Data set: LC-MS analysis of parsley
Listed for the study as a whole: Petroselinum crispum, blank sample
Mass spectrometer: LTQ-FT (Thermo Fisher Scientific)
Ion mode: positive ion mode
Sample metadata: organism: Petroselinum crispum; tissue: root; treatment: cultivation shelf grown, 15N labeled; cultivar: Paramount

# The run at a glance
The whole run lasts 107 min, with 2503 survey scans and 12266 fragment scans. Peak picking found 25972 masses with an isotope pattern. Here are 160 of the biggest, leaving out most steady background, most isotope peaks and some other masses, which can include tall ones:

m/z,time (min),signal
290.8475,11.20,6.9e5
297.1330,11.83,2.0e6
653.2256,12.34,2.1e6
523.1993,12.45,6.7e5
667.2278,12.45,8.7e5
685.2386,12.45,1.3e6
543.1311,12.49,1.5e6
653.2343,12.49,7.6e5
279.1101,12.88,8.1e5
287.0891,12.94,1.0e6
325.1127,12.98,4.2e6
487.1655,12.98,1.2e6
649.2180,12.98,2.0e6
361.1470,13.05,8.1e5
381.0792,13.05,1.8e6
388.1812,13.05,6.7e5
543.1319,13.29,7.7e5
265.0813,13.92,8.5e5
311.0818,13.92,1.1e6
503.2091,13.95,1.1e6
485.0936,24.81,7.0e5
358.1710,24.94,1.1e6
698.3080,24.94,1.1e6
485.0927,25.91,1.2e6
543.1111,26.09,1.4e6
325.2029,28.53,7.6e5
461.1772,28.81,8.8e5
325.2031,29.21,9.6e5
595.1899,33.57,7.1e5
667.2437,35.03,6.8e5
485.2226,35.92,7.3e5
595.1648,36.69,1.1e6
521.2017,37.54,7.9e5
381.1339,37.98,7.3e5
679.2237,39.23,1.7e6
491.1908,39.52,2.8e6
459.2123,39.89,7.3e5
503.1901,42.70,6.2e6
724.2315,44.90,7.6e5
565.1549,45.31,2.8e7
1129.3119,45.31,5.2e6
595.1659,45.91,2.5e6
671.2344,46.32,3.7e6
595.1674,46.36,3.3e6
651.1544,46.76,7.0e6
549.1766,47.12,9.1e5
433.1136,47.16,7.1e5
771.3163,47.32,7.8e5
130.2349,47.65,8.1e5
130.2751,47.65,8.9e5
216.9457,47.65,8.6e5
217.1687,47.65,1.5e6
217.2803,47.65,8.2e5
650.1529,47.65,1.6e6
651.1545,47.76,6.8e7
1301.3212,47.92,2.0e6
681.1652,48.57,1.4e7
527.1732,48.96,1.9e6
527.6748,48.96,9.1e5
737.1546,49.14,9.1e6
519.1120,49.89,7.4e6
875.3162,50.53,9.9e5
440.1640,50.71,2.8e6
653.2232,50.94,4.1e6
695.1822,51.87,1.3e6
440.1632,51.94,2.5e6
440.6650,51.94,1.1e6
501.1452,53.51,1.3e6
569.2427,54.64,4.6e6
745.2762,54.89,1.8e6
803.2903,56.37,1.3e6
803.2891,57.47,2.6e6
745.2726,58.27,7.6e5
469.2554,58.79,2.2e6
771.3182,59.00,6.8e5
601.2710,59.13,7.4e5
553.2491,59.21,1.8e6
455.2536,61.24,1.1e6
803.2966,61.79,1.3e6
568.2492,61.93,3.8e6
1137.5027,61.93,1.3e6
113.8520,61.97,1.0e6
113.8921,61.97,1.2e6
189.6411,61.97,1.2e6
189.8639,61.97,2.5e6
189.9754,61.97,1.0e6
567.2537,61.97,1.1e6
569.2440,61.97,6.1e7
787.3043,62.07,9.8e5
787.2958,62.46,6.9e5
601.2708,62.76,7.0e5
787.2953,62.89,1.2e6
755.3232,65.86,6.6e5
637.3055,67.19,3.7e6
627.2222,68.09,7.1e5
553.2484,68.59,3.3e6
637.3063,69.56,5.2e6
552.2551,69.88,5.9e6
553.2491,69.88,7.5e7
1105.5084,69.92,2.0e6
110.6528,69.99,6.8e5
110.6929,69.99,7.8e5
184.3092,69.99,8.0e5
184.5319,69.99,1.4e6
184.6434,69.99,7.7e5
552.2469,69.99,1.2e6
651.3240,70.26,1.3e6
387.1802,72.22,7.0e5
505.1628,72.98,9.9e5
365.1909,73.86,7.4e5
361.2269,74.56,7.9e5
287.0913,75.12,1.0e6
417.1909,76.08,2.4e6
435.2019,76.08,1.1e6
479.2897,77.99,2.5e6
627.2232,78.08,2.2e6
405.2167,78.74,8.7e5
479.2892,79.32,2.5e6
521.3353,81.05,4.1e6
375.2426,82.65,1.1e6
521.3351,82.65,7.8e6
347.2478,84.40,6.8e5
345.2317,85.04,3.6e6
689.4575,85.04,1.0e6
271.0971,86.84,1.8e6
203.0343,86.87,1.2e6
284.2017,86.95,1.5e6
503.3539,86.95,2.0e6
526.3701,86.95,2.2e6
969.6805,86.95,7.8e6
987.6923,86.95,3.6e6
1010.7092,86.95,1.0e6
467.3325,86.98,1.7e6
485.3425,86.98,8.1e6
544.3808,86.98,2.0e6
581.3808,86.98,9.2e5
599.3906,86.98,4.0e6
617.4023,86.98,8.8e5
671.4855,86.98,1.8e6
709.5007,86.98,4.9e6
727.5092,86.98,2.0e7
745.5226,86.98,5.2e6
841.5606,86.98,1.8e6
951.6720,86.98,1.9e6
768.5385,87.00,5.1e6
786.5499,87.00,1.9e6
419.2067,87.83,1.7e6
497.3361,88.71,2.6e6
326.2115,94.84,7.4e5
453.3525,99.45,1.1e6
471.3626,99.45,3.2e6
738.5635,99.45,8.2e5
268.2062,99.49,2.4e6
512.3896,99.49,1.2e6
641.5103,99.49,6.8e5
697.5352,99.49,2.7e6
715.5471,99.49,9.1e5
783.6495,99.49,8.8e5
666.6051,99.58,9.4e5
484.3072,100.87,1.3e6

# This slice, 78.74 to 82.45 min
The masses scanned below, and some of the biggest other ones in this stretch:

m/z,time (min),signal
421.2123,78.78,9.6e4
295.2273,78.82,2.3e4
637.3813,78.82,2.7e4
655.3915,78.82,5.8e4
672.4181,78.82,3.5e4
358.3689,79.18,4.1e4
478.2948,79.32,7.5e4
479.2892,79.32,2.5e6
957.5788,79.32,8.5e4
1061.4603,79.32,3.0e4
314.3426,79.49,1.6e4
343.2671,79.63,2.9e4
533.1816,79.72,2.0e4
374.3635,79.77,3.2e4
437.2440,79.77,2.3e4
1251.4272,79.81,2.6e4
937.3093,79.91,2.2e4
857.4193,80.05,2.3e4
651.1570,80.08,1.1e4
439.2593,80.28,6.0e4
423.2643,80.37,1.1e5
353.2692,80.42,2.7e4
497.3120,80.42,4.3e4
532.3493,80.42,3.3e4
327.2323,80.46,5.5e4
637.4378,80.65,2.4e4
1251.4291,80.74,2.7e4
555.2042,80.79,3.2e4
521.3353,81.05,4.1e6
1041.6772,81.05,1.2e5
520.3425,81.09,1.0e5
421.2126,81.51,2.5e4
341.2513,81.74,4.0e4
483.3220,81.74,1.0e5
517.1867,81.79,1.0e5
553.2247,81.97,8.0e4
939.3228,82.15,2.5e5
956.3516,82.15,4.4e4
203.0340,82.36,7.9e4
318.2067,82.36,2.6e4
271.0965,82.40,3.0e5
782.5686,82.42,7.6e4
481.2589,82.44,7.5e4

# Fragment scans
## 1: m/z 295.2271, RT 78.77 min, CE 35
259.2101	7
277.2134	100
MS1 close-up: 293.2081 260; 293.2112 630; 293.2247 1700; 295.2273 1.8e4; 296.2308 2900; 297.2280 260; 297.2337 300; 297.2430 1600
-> Best ion formula, uncertain: C18H31O3+. This scan alone may not settle the call.

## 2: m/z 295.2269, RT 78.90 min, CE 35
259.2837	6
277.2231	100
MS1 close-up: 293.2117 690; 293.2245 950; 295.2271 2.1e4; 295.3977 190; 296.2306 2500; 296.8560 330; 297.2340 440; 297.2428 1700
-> Best ion formula, uncertain: C18H31O3+. This scan alone may not settle the call. Some main peaks are unassigned, so the spectrum may be mixed.

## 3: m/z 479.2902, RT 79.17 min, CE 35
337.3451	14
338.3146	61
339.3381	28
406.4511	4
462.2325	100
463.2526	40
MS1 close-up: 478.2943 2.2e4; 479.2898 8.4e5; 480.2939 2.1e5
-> Best ion formula, uncertain: C29H39N2O4+. Some main peaks are unassigned, so the spectrum may be mixed.

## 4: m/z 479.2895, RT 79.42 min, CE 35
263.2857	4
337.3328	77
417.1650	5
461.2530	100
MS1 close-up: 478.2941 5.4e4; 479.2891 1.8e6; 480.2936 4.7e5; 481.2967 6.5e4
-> Best ion formula, uncertain: C29H39N2O4+. This scan alone may not settle the call.

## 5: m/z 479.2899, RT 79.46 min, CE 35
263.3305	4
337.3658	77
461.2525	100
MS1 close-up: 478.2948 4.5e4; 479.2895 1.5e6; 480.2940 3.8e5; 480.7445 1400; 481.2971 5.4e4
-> Best ion formula, uncertain: C29H39N2O4+. This scan alone may not settle the call.

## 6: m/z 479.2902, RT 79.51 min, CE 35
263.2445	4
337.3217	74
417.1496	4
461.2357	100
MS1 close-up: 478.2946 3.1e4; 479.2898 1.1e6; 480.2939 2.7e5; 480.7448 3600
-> Best ion formula, uncertain: C29H39N2O4+. This scan alone may not settle the call. Some main peaks are unassigned, so the spectrum may be mixed.

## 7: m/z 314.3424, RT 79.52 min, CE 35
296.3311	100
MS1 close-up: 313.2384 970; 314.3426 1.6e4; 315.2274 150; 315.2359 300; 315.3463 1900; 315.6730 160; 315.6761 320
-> Best ion formula, uncertain: C20H44NO+.
Assigned peaks:
296.3311 = C20H42N+ (H2O lost)

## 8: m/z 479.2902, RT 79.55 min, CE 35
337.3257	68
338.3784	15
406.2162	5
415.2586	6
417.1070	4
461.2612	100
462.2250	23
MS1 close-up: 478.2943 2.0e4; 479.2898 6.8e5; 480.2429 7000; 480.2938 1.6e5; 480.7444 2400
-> Best ion formula, uncertain: C29H39N2O4+. Some main peaks are unassigned, so the spectrum may be mixed.

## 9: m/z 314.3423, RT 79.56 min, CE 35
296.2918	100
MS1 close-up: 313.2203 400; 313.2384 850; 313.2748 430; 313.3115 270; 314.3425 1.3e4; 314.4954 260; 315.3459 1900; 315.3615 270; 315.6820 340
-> Best ion formula, uncertain: C20H44NO+. This scan alone may not settle the call. Some main peaks are unassigned, so the spectrum may be mixed.

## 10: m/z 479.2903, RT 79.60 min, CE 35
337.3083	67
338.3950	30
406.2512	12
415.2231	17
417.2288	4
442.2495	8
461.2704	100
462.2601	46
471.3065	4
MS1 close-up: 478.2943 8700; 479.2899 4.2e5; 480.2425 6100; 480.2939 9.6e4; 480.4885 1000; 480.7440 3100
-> Best ion formula, uncertain: C29H39N2O4+. This scan alone may not settle the call. Some main peaks are unassigned, so the spectrum may be mixed.

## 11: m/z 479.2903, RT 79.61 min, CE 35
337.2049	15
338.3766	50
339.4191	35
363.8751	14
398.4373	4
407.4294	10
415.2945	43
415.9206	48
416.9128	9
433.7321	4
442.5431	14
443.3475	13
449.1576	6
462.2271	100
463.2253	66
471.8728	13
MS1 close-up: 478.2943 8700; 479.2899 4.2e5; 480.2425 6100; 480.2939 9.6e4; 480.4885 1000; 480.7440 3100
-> Best ion formula, uncertain: C29H39N2O4+. Some main peaks are unassigned, so the spectrum may be mixed.

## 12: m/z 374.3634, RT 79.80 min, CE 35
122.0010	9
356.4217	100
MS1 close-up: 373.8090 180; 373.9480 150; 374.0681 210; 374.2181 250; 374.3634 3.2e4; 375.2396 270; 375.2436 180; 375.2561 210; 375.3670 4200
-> Best ion formula, uncertain: C22H48NO3+. This scan alone may not settle the call. Some main peaks are unassigned, so the spectrum may be mixed.

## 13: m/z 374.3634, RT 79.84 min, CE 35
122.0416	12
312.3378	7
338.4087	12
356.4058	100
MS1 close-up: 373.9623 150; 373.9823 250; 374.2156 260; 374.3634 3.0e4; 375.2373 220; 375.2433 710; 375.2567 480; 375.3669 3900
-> Best ion formula, uncertain: C22H48NO3+. This scan alone may not settle the call. Some main peaks are unassigned, so the spectrum may be mixed.

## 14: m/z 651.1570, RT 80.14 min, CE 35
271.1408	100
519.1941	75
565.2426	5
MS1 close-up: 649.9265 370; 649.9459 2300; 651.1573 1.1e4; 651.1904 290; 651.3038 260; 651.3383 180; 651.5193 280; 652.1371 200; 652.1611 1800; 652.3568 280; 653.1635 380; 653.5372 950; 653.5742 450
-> Ion formula C29H31O17+; adduct and structure open. This scan alone may not settle the call.

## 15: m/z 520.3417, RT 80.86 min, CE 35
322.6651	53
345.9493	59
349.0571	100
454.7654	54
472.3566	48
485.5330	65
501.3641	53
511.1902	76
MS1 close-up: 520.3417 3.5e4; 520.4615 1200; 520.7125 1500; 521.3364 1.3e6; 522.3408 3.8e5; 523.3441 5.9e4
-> Best ion formula, uncertain: C26H51NO7P+. This scan alone may not settle the call. Some main peaks are unassigned, so the spectrum may be mixed.

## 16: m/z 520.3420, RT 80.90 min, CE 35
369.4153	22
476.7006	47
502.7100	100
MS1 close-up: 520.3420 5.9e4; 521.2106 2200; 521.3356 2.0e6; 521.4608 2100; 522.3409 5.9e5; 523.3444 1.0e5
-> Best ion formula, uncertain: C26H51NO7P+. This scan alone may not settle the call. Some main peaks are unassigned, so the spectrum may be mixed.

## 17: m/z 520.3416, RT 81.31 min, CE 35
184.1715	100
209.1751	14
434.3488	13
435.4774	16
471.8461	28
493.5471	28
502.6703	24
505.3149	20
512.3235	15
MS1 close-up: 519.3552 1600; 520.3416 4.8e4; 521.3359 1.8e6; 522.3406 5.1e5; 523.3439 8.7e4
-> Best ion formula, uncertain: C26H51NO7P+. This scan alone may not settle the call. Some main peaks are unassigned, so the spectrum may be mixed.

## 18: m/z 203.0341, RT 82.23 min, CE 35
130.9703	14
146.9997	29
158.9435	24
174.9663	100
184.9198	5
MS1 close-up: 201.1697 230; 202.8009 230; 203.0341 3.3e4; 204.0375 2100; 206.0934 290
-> Reads as inorganic or metal-containing ion.

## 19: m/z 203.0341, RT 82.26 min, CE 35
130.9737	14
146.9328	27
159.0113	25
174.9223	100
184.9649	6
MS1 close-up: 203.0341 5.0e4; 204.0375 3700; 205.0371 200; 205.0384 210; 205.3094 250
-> Reads as inorganic or metal-containing ion.

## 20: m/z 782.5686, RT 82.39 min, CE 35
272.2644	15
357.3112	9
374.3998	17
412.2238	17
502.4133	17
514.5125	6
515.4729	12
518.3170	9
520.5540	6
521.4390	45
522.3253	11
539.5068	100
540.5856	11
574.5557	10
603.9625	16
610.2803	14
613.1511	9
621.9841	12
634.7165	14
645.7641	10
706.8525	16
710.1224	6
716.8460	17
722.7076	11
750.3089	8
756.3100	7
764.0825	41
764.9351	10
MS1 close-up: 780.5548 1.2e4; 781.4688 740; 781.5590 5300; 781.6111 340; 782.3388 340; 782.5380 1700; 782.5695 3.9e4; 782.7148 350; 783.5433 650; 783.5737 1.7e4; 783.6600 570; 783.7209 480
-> Tentatively the lipid PC 36:4 (C44H80NO8P, [M+H]+).

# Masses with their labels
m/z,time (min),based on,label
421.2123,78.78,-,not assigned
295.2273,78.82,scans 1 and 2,tentatively C18H31O3+
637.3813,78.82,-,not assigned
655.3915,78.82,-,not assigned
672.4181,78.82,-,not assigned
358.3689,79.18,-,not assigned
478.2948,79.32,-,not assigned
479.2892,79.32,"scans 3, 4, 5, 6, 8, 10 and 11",tentatively C29H39N2O4+ (the spectrum may be mixed)
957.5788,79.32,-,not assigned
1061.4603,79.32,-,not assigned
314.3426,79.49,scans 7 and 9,tentatively C20H44NO+
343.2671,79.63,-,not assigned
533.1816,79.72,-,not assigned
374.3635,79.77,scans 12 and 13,tentatively C22H48NO3+ (the spectrum may be mixed)
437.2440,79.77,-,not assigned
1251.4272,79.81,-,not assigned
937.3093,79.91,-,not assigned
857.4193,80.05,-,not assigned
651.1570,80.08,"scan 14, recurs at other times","probably C29H31O17+ (perhaps background, or a peak's tail)"
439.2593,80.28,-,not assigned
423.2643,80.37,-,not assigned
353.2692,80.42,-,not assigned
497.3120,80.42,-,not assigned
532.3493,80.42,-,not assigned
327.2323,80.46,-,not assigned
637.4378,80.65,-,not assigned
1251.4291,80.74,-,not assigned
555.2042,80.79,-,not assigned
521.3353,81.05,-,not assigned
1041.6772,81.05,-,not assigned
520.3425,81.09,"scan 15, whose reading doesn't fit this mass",not assigned
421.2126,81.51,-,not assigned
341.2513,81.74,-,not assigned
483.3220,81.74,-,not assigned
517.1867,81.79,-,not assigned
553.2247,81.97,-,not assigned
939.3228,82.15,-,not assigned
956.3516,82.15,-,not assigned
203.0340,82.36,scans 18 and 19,probably an inorganic or metal-containing ion
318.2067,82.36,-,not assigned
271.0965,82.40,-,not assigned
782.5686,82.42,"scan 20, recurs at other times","tentatively PC 36:4, C44H80NO8P [M+H]+ (perhaps background, or a peak's tail)"
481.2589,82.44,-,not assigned